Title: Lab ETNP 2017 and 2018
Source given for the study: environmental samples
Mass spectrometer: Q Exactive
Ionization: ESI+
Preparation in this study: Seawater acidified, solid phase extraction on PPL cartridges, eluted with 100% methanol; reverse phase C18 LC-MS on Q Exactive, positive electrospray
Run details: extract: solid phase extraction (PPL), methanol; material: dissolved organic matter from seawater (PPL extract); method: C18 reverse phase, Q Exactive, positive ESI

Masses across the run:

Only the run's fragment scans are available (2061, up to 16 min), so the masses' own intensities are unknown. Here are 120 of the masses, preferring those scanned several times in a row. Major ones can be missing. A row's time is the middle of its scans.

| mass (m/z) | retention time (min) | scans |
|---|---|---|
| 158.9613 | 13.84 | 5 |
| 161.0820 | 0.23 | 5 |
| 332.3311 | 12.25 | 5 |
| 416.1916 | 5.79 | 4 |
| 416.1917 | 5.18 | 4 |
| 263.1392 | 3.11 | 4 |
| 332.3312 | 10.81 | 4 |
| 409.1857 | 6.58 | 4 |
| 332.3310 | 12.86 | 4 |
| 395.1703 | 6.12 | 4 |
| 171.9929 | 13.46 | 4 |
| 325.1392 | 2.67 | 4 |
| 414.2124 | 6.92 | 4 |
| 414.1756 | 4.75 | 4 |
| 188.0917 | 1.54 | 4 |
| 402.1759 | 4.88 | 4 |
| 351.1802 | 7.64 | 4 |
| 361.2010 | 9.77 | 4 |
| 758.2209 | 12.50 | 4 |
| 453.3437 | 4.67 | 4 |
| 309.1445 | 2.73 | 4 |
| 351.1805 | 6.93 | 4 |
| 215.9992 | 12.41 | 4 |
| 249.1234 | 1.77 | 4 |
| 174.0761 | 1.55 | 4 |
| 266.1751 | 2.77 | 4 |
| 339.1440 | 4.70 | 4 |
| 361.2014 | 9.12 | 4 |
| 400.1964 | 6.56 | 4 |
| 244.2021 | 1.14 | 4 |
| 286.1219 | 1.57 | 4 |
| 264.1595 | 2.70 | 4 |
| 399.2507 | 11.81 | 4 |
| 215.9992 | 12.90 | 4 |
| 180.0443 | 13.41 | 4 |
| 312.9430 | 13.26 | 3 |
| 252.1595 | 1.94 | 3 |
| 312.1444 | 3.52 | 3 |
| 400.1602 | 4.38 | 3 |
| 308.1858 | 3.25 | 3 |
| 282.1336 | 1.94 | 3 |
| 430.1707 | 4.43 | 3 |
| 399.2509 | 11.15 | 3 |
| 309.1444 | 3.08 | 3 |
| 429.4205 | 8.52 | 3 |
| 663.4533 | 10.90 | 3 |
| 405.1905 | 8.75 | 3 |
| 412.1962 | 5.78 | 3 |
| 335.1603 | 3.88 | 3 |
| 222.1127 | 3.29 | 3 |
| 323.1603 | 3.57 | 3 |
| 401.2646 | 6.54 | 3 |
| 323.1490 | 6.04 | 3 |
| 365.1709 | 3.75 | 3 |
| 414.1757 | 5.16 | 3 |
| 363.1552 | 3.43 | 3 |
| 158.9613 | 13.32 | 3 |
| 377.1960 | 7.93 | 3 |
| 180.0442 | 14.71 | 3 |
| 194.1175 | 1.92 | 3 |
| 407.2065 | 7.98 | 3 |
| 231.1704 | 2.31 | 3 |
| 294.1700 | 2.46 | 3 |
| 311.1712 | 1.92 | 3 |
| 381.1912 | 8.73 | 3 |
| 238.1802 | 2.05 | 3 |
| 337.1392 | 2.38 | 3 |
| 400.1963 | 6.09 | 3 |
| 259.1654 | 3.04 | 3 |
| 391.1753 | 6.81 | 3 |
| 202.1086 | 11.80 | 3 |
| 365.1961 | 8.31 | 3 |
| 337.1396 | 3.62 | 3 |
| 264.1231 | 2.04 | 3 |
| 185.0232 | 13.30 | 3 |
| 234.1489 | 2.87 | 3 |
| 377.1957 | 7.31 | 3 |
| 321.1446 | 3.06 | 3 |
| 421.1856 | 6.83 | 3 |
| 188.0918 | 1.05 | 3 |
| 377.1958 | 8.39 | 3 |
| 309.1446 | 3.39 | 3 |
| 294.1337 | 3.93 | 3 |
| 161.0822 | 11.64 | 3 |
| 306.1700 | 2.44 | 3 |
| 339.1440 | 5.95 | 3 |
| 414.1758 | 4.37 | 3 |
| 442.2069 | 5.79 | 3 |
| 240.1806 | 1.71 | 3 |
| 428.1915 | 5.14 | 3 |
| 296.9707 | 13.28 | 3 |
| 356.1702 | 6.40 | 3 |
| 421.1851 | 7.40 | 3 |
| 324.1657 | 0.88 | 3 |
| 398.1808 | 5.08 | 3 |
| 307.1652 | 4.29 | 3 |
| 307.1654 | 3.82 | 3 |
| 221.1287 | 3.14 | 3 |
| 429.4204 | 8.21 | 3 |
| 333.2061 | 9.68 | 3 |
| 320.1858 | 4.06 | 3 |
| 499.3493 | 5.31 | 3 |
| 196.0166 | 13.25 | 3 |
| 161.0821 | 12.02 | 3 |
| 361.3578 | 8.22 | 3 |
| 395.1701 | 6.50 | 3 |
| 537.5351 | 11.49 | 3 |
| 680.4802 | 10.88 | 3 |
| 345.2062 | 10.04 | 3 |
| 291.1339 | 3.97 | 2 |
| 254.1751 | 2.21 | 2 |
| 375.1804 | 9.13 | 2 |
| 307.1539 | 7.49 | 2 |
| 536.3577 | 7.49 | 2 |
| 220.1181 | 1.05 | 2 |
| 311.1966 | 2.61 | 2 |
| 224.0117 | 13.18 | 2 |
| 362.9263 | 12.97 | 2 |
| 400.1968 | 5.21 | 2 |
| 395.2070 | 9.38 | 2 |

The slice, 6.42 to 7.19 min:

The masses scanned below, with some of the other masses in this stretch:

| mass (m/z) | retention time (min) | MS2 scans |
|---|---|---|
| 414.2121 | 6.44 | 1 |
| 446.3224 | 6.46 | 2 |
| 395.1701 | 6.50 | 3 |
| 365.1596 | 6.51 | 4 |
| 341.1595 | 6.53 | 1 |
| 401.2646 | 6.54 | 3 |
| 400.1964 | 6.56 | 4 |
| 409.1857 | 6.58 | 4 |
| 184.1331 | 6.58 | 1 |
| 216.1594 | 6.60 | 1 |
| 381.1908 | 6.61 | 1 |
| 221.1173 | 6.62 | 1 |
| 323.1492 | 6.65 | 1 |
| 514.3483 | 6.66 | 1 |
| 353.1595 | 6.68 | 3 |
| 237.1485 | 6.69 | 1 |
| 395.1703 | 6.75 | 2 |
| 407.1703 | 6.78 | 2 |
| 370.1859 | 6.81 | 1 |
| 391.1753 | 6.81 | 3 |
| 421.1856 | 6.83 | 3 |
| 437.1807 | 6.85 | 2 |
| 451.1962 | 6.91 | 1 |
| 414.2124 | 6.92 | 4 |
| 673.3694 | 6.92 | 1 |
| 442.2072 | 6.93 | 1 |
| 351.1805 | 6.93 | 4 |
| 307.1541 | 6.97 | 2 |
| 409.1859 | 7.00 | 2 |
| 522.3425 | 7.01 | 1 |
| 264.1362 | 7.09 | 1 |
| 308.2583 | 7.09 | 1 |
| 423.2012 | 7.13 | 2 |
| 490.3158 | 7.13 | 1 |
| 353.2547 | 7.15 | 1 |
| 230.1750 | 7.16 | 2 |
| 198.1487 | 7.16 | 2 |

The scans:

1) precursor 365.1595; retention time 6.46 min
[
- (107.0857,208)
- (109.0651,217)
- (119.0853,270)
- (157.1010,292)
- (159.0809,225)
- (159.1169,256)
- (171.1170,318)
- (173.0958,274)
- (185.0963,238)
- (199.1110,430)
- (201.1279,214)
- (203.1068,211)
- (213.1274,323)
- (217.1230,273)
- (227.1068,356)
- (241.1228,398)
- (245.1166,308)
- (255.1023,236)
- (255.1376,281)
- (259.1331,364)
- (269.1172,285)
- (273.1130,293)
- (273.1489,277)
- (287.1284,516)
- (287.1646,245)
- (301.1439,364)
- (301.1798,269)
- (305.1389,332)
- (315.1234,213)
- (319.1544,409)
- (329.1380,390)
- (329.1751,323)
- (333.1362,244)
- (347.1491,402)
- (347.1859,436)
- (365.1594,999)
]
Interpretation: The ion is C19H25O7+. May be an in-source fragment.
Fragment ions:
- m/z 107.0857 C8H11+
- m/z 109.0651 C7H9O+
- m/z 119.0853 C9H11+
- m/z 157.1010 C12H13+
- m/z 159.0809 C11H11O+
- m/z 159.1169 C12H15+
- m/z 171.1170 C13H15+
- m/z 173.0958 C12H13O+
- m/z 185.0963 C13H13O+
- m/z 199.1110 C14H15O+
- m/z 201.1279 C14H17O+
- m/z 203.1068 C13H15O2+
- m/z 213.1274 C15H17O+
- m/z 217.1230 C14H17O2+
- m/z 227.1068 C15H15O2+
- m/z 241.1228 C16H17O2+
- m/z 245.1166 C15H17O3+
- m/z 255.1023 C16H15O3+
- m/z 255.1376 C17H19O2+
- m/z 259.1331 C16H19O3+
- m/z 269.1172 C17H17O3+
- m/z 273.1130 C16H17O4+
- m/z 273.1489 C17H21O3+
- m/z 287.1284 C17H19O4+
- m/z 287.1646 C18H23O3+
- m/z 301.1439 C18H21O4+
- m/z 305.1389 C17H21O5+
- m/z 315.1234 C18H19O5+
- m/z 319.1544 C18H23O5+
- m/z 329.1380 C19H21O5+
- m/z 347.1491 C19H23O6+
- m/z 365.1594 precursor

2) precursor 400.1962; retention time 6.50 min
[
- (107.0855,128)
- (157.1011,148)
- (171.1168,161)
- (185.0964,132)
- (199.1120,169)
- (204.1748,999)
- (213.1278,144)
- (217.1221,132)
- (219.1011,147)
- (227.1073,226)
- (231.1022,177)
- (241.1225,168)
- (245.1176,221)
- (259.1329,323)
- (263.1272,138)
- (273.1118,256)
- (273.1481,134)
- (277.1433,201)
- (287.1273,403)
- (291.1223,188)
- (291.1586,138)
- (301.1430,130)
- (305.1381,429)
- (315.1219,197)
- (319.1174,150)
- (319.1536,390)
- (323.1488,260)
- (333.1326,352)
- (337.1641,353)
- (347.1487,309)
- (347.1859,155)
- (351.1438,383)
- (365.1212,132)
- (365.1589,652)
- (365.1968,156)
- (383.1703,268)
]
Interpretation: The ion is C19H30NO8+.
Fragment ions:
- m/z 107.0855 C8H11+
- m/z 157.1011 C12H13+
- m/z 171.1168 C13H15+
- m/z 185.0964 C13H13O+
- m/z 199.1120 C14H15O+
- m/z 204.1748 C14H22N+
- m/z 213.1278 C15H17O+
- m/z 217.1221 C14H17O2+
- m/z 219.1011 C13H15O3+
- m/z 241.1225 C16H17O2+
- m/z 259.1329 C16H19O3+
- m/z 263.1272 C15H19O4+
- m/z 273.1118 C16H17O4+
- m/z 273.1481 C17H21O3+
- m/z 277.1433 C16H21O4+
- m/z 287.1273 C17H19O4+
- m/z 291.1223 C16H19O5+
- m/z 291.1586 C17H23O4+
- m/z 301.1430 C18H21O4+
- m/z 305.1381 C17H21O5+
- m/z 315.1219 C18H19O5+
- m/z 319.1174 C17H19O6+
- m/z 319.1536 C18H23O5+
- m/z 323.1488 C17H23O6+
- m/z 333.1326 C18H21O6+
- m/z 337.1641 C18H25O6+
- m/z 347.1487 C19H23O6+
- m/z 351.1438 C18H23O7+
- m/z 365.1589 C19H25O7+
- m/z 383.1703 C19H27O8+

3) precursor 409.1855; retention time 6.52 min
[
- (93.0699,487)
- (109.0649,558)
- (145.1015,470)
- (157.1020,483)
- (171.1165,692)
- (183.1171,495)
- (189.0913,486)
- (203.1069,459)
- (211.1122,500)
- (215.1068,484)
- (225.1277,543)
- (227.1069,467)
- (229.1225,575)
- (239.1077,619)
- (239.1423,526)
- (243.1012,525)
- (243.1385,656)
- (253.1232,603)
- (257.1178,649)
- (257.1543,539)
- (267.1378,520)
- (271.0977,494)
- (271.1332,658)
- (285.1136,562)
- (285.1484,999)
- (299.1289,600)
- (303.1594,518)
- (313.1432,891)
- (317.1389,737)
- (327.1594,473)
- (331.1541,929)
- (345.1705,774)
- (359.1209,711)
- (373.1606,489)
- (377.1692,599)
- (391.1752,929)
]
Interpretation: C21H29O8+; most likely C21H28O8 as [M+H]+. No structure assigned.
Fragment ions:
- m/z 93.0699 C7H9+
- m/z 109.0649 C7H9O+
- m/z 145.1015 C11H13+
- m/z 157.1020 C12H13+
- m/z 171.1165 C13H15+
- m/z 183.1171 C14H15+
- m/z 189.0913 C12H13O2+
- m/z 203.1069 C13H15O2+
- m/z 211.1122 C15H15O+
- m/z 215.1068 C14H15O2+
- m/z 225.1277 C16H17O+
- m/z 227.1069 C15H15O2+
- m/z 229.1225 C15H17O2+
- m/z 239.1423 C17H19O+
- m/z 243.1012 C15H15O3+
- m/z 243.1385 C16H19O2+
- m/z 257.1178 C16H17O3+
- m/z 257.1543 C17H21O2+
- m/z 267.1378 C18H19O2+
- m/z 271.1332 C17H19O3+
- m/z 285.1484 C18H21O3+
- m/z 303.1594 C18H23O4+
- m/z 313.1432 C19H21O4+
- m/z 317.1389 C18H21O5+
- m/z 327.1594 C20H23O4+
- m/z 331.1541 C19H23O5+
- m/z 345.1705 C20H25O5+
- m/z 391.1752 C21H27O7+

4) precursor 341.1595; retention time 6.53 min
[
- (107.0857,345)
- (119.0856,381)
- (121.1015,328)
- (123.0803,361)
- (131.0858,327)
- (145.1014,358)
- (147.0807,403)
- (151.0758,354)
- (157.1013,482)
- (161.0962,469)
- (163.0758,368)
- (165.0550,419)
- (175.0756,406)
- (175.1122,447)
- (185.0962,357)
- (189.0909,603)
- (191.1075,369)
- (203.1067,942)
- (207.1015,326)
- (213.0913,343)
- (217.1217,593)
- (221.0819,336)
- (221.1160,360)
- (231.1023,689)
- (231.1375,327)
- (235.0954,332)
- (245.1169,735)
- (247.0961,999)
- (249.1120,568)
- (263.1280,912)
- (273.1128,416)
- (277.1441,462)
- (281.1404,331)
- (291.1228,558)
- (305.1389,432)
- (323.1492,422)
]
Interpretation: C17H25O7+; most likely C17H24O7 as [M+H]+. No structure assigned.
Fragment ions:
- m/z 107.0857 C8H11+
- m/z 119.0856 C9H11+
- m/z 121.1015 C9H13+
- m/z 123.0803 C8H11O+
- m/z 131.0858 C10H11+
- m/z 145.1014 C11H13+
- m/z 147.0807 C10H11O+
- m/z 151.0758 C9H11O2+
- m/z 157.1013 C12H13+
- m/z 161.0962 C11H13O+
- m/z 163.0758 C10H11O2+
- m/z 165.0550 C9H9O3+
- m/z 175.0756 C11H11O2+
- m/z 175.1122 C12H15O+
- m/z 185.0962 C13H13O+
- m/z 189.0909 C12H13O2+
- m/z 191.1075 C12H15O2+
- m/z 203.1067 C13H15O2+
- m/z 207.1015 C12H15O3+
- m/z 213.0913 C14H13O2+
- m/z 217.1217 C14H17O2+
- m/z 221.0819 C12H13O4+
- m/z 231.1023 C14H15O3+
- m/z 231.1375 C15H19O2+
- m/z 245.1169 C15H17O3+
- m/z 247.0961 C14H15O4+
- m/z 249.1120 C14H17O4+
- m/z 263.1280 C15H19O4+
- m/z 273.1128 C16H17O4+
- m/z 277.1441 C16H21O4+
- m/z 291.1228 C16H19O5+
- m/z 305.1389 C17H21O5+
- m/z 323.1492 C17H23O6+

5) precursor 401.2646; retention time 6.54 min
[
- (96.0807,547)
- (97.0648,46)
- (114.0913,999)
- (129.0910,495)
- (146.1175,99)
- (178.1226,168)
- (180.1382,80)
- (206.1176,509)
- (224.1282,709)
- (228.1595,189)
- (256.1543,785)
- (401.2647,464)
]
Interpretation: The ion is C20H37N2O6+.
Fragment ions:
- m/z 96.0807 C6H10N+
- m/z 97.0648 C6H9O+
- m/z 114.0913 C6H12NO+
- m/z 129.0910 C7H13O2+
- m/z 146.1175 C7H16NO2+
- m/z 178.1226 C11H16NO+
- m/z 180.1382 C11H18NO+
- m/z 206.1176 C12H16NO2+
- m/z 224.1282 C12H18NO3+
- m/z 228.1595 C12H22NO3+
- m/z 256.1543 C13H22NO4+
- m/z 401.2647 precursor

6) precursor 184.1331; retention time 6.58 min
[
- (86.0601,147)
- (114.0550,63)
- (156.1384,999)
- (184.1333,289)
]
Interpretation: The ion is C10H18NO2+.
Fragment ions:
- m/z 86.0601 C4H8NO+
- m/z 114.0550 C5H8NO2+
- m/z 156.1384 C9H18NO+
- m/z 184.1333 precursor

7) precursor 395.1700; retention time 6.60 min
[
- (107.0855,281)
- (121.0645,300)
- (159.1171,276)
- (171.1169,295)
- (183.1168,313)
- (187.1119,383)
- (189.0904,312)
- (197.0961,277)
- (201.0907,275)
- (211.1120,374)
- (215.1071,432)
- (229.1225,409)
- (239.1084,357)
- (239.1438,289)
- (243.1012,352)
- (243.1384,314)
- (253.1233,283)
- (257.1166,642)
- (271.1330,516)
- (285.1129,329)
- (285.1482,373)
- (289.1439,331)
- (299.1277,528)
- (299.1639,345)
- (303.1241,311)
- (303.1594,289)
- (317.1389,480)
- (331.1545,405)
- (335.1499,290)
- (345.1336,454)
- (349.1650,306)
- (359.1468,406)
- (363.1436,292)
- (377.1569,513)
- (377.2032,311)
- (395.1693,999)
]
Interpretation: C20H27O8+; most likely C20H26O8 as [M+H]+. No structure assigned.
Fragment ions:
- m/z 107.0855 C8H11+
- m/z 121.0645 C8H9O+
- m/z 159.1171 C12H15+
- m/z 171.1169 C13H15+
- m/z 183.1168 C14H15+
- m/z 187.1119 C13H15O+
- m/z 189.0904 C12H13O2+
- m/z 197.0961 C14H13O+
- m/z 201.0907 C13H13O2+
- m/z 211.1120 C15H15O+
- m/z 215.1071 C14H15O2+
- m/z 229.1225 C15H17O2+
- m/z 239.1438 C17H19O+
- m/z 243.1012 C15H15O3+
- m/z 243.1384 C16H19O2+
- m/z 253.1233 C17H17O2+
- m/z 257.1166 C16H17O3+
- m/z 271.1330 C17H19O3+
- m/z 285.1129 C17H17O4+
- m/z 285.1482 C18H21O3+
- m/z 289.1439 C17H21O4+
- m/z 299.1277 C18H19O4+
- m/z 299.1639 C19H23O3+
- m/z 303.1594 C18H23O4+
- m/z 317.1389 C18H21O5+
- m/z 331.1545 C19H23O5+
- m/z 335.1499 C18H23O6+
- m/z 345.1336 C19H21O6+
- m/z 349.1650 C19H25O6+
- m/z 363.1436 C19H23O7+
- m/z 395.1693 precursor

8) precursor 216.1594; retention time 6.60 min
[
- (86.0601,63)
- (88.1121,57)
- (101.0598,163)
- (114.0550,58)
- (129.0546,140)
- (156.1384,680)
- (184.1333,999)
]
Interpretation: C11H22NO3+; most likely C11H21NO3 as [M+H]+. No structure assigned.
Fragment ions:
- m/z 86.0601 C4H8NO+
- m/z 88.1121 C5H14N+
- m/z 101.0598 C5H9O2+
- m/z 114.0550 C5H8NO2+
- m/z 129.0546 C6H9O3+
- m/z 156.1384 C9H18NO+
- m/z 184.1333 C10H18NO2+

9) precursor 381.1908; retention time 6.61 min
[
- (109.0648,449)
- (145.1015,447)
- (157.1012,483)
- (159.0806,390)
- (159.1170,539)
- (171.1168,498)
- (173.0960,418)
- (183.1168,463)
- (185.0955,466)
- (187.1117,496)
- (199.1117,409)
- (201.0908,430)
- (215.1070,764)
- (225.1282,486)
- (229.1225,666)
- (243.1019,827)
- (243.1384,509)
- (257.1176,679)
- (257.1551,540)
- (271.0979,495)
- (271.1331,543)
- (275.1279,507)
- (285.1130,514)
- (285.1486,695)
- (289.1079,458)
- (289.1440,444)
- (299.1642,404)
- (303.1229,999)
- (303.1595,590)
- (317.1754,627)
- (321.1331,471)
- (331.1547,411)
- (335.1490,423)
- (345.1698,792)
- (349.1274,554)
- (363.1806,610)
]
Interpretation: C20H29O7+; most likely C20H28O7 as [M+H]+. No structure assigned.
Fragment ions:
- m/z 109.0648 C7H9O+
- m/z 145.1015 C11H13+
- m/z 157.1012 C12H13+
- m/z 159.0806 C11H11O+
- m/z 159.1170 C12H15+
- m/z 171.1168 C13H15+
- m/z 173.0960 C12H13O+
- m/z 183.1168 C14H15+
- m/z 185.0955 C13H13O+
- m/z 187.1117 C13H15O+
- m/z 199.1117 C14H15O+
- m/z 201.0908 C13H13O2+
- m/z 215.1070 C14H15O2+
- m/z 229.1225 C15H17O2+
- m/z 243.1384 C16H19O2+
- m/z 271.1331 C17H19O3+
- m/z 275.1279 C16H19O4+
- m/z 285.1130 C17H17O4+
- m/z 285.1486 C18H21O3+
- m/z 289.1440 C17H21O4+
- m/z 299.1642 C19H23O3+
- m/z 303.1229 C17H19O5+
- m/z 303.1595 C18H23O4+
- m/z 317.1754 C19H25O4+
- m/z 321.1331 C17H21O6+
- m/z 331.1547 C19H23O5+
- m/z 335.1490 C18H23O6+
- m/z 345.1698 C20H25O5+
- m/z 363.1806 C20H27O6+

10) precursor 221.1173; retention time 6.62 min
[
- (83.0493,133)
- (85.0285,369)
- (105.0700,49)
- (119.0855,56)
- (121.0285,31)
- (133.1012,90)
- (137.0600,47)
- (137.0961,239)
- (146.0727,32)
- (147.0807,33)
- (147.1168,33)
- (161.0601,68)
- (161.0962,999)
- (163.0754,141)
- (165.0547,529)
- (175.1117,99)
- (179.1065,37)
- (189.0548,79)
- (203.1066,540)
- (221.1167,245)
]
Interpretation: The ion is C13H17O3+.
Fragment ions:
- m/z 83.0493 C5H7O+
- m/z 85.0285 C4H5O2+
- m/z 105.0700 C8H9+
- m/z 119.0855 C9H11+
- m/z 133.1012 C10H13+
- m/z 137.0600 C8H9O2+
- m/z 137.0961 C9H13O+
- m/z 161.0601 C10H9O2+
- m/z 161.0962 C11H13O+
- m/z 163.0754 C10H11O2+
- m/z 165.0547 C9H9O3+
- m/z 175.1117 C12H15O+
- m/z 203.1066 C13H15O2+
- m/z 221.1167 precursor

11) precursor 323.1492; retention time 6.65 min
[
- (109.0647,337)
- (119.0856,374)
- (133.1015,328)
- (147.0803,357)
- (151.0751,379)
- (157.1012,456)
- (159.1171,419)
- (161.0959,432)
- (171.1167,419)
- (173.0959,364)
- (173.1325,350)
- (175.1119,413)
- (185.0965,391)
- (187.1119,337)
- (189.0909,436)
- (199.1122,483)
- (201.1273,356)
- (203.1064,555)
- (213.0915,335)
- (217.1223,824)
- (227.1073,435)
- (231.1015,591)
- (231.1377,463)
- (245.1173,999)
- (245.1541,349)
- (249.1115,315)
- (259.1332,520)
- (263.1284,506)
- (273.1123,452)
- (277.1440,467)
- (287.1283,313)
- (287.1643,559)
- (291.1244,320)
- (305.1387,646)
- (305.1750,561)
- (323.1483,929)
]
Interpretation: The ion is C17H23O6+.
Fragment ions:
- m/z 109.0647 C7H9O+
- m/z 119.0856 C9H11+
- m/z 133.1015 C10H13+
- m/z 147.0803 C10H11O+
- m/z 151.0751 C9H11O2+
- m/z 157.1012 C12H13+
- m/z 159.1171 C12H15+
- m/z 161.0959 C11H13O+
- m/z 171.1167 C13H15+
- m/z 173.0959 C12H13O+
- m/z 173.1325 C13H17+
- m/z 175.1119 C12H15O+
- m/z 185.0965 C13H13O+
- m/z 187.1119 C13H15O+
- m/z 189.0909 C12H13O2+
- m/z 199.1122 C14H15O+
- m/z 201.1273 C14H17O+
- m/z 203.1064 C13H15O2+
- m/z 213.0915 C14H13O2+
- m/z 217.1223 C14H17O2+
- m/z 227.1073 C15H15O2+
- m/z 231.1015 C14H15O3+
- m/z 231.1377 C15H19O2+
- m/z 245.1173 C15H17O3+
- m/z 245.1541 C16H21O2+
- m/z 249.1115 C14H17O4+
- m/z 259.1332 C16H19O3+
- m/z 263.1284 C15H19O4+
- m/z 273.1123 C16H17O4+
- m/z 277.1440 C16H21O4+
- m/z 287.1283 C17H19O4+
- m/z 305.1387 C17H21O5+
- m/z 323.1483 precursor

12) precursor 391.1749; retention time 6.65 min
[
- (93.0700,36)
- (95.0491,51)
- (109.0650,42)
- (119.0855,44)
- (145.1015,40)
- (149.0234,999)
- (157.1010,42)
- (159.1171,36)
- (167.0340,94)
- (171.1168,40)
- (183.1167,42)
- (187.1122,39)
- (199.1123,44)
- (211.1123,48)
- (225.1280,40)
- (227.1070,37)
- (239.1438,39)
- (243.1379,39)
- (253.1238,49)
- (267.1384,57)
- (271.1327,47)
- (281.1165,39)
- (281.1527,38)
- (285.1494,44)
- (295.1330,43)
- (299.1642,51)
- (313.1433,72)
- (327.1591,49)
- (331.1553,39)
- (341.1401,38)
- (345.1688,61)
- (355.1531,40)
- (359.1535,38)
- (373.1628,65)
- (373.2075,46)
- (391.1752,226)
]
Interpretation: The ion is C21H27O7+.
Fragment ions:
- m/z 95.0491 C6H7O+
- m/z 109.0650 C7H9O+
- m/z 119.0855 C9H11+
- m/z 149.0234 C8H5O3+
- m/z 157.1010 C12H13+
- m/z 167.0340 C8H7O4+
- m/z 183.1167 C14H15+
- m/z 199.1123 C14H15O+
- m/z 211.1123 C15H15O+
- m/z 225.1280 C16H17O+
- m/z 267.1384 C18H19O2+
- m/z 271.1327 C17H19O3+
- m/z 285.1494 C18H21O3+
- m/z 295.1330 C19H19O3+
- m/z 299.1642 C19H23O3+
- m/z 313.1433 C19H21O4+
- m/z 327.1591 C20H23O4+
- m/z 345.1688 C20H25O5+
- m/z 391.1752 precursor

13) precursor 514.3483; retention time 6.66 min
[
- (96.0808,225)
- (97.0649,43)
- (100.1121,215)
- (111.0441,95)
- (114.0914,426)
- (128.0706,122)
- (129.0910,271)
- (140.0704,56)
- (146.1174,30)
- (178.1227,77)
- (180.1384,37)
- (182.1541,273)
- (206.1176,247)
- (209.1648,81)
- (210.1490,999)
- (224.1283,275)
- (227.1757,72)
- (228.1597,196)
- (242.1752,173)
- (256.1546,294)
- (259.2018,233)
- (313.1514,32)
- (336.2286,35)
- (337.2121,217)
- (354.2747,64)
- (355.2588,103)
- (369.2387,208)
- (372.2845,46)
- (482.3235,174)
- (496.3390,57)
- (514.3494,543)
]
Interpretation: C26H48N3O7+; most likely C26H47N3O7 as [M+H]+. No structure assigned.
Ranked candidates for C26H47N3O7 [M+H]+:
- 0.46 COC(=O)CCCCCNC(=O)CCCCCNC(=O)CCCCCNC(=O)CCCCC(=O)OC
- 0.54 other
Fragment ions:
- m/z 96.0808 C6H10N+
- m/z 97.0649 C6H9O+
- m/z 100.1121 C6H14N+
- m/z 111.0441 C6H7O2+
- m/z 114.0914 C6H12NO+
- m/z 128.0706 C6H10NO2+
- m/z 129.0910 C7H13O2+
- m/z 140.0704 C7H10NO2+
- m/z 178.1227 C11H16NO+
- m/z 182.1541 C11H20NO+
- m/z 206.1176 C12H16NO2+
- m/z 209.1648 C12H21N2O+
- m/z 210.1490 C12H20NO2+
- m/z 224.1283 C12H18NO3+
- m/z 227.1757 C12H23N2O2+
- m/z 228.1597 C12H22NO3+
- m/z 242.1752 C13H24NO3+
- m/z 256.1546 C13H22NO4+
- m/z 259.2018 C13H27N2O3+
- m/z 337.2121 C18H29N2O4+
- m/z 354.2747 C19H36N3O3+
- m/z 355.2588 C19H35N2O4+
- m/z 369.2387 C19H33N2O5+
- m/z 482.3235 C25H44N3O6+
- m/z 496.3390 C26H46N3O6+
- m/z 514.3494 precursor

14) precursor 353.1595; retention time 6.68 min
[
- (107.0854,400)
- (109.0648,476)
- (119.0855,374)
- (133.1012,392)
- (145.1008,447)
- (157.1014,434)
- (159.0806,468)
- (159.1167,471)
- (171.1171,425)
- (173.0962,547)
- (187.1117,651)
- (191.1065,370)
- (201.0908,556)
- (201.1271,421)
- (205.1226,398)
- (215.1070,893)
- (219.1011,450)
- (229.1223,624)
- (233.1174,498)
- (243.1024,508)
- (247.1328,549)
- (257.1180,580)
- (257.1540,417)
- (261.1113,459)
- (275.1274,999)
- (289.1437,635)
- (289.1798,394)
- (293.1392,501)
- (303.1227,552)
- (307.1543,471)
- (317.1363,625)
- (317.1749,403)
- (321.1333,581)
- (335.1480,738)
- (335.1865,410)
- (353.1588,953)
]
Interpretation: C18H25O7+; most likely C18H24O7 as [M+H]+. No structure assigned.
Fragment ions:
- m/z 107.0854 C8H11+
- m/z 109.0648 C7H9O+
- m/z 119.0855 C9H11+
- m/z 133.1012 C10H13+
- m/z 145.1008 C11H13+
- m/z 157.1014 C12H13+
- m/z 159.0806 C11H11O+
- m/z 159.1167 C12H15+
- m/z 171.1171 C13H15+
- m/z 173.0962 C12H13O+
- m/z 187.1117 C13H15O+
- m/z 191.1065 C12H15O2+
- m/z 201.0908 C13H13O2+
- m/z 201.1271 C14H17O+
- m/z 205.1226 C13H17O2+
- m/z 215.1070 C14H15O2+
- m/z 219.1011 C13H15O3+
- m/z 229.1223 C15H17O2+
- m/z 233.1174 C14H17O3+
- m/z 243.1024 C15H15O3+
- m/z 247.1328 C15H19O3+
- m/z 257.1180 C16H17O3+
- m/z 257.1540 C17H21O2+
- m/z 261.1113 C15H17O4+
- m/z 275.1274 C16H19O4+
- m/z 289.1437 C17H21O4+
- m/z 293.1392 C16H21O5+
- m/z 303.1227 C17H19O5+
- m/z 307.1543 C17H23O5+
- m/z 321.1333 C17H21O6+
- m/z 335.1480 C18H23O6+
- m/z 353.1588 precursor

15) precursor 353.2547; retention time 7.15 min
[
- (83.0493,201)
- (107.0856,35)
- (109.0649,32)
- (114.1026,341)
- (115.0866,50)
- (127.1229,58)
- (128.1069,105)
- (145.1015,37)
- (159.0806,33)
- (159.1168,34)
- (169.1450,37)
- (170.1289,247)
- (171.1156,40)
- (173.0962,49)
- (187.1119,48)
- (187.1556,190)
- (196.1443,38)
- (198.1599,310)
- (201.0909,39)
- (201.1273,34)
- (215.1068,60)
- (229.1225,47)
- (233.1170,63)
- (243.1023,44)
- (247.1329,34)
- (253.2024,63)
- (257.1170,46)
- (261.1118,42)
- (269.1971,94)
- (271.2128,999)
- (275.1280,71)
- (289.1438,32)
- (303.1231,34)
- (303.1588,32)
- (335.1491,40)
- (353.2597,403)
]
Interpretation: Tentative composition C18H33N4O3+.
Fragment ions:
- m/z 83.0493 C5H7O+
- m/z 114.1026 C5H12N3+
- m/z 115.0866 C5H11N2O+
- m/z 127.1229 C7H15N2+
- m/z 128.1069 C7H14NO+
- m/z 170.1289 C8H16N3O+
- m/z 173.0962 C12H13O+
- m/z 187.1119 C13H15O+
- m/z 187.1556 C8H19N4O+
- m/z 198.1599 C10H20N3O+
- m/z 253.2024 C13H25N4O+
- m/z 269.1971 C13H25N4O2+
- m/z 271.2128 C13H27N4O2+

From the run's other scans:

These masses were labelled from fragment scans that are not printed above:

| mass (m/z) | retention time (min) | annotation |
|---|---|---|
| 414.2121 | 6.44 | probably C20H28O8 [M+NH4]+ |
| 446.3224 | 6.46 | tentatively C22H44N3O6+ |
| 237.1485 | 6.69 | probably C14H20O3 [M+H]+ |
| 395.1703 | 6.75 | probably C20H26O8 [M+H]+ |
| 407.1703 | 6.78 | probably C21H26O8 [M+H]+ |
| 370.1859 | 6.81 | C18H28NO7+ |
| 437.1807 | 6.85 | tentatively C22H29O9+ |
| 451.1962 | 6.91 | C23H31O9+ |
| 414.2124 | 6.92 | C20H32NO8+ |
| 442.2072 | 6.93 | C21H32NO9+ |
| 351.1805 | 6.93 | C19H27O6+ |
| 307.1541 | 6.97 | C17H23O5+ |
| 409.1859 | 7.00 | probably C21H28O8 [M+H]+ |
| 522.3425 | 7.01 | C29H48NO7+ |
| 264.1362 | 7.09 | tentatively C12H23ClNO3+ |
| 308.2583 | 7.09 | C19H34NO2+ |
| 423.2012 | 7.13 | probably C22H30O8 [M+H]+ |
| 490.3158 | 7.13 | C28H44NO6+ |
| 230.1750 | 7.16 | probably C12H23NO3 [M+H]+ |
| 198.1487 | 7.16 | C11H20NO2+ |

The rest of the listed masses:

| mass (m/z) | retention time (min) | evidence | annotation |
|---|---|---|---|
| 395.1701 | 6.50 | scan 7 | probably C20H26O8 [M+H]+ |
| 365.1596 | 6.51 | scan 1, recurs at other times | probably C19H25O7+ (perhaps background, or a peak's tail) |
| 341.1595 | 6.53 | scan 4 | probably C17H24O7 [M+H]+ |
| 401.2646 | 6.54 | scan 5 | C20H37N2O6+ |
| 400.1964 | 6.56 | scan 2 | C19H30NO8+ |
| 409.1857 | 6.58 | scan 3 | probably C21H28O8 [M+H]+ |
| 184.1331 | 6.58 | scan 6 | C10H18NO2+ |
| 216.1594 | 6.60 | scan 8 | probably C11H21NO3 [M+H]+ |
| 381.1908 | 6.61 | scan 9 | probably C20H28O7 [M+H]+ |
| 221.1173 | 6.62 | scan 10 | C13H17O3+ |
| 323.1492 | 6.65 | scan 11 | C17H23O6+ |
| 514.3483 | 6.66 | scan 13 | probably C26H47N3O7 [M+H]+ |
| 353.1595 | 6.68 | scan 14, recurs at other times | probably C18H24O7 [M+H]+ (perhaps background, or a peak's tail) |
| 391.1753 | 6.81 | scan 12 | C21H27O7+ |
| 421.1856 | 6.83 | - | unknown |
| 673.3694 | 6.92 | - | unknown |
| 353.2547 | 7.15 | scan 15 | tentatively C18H33N4O3+ |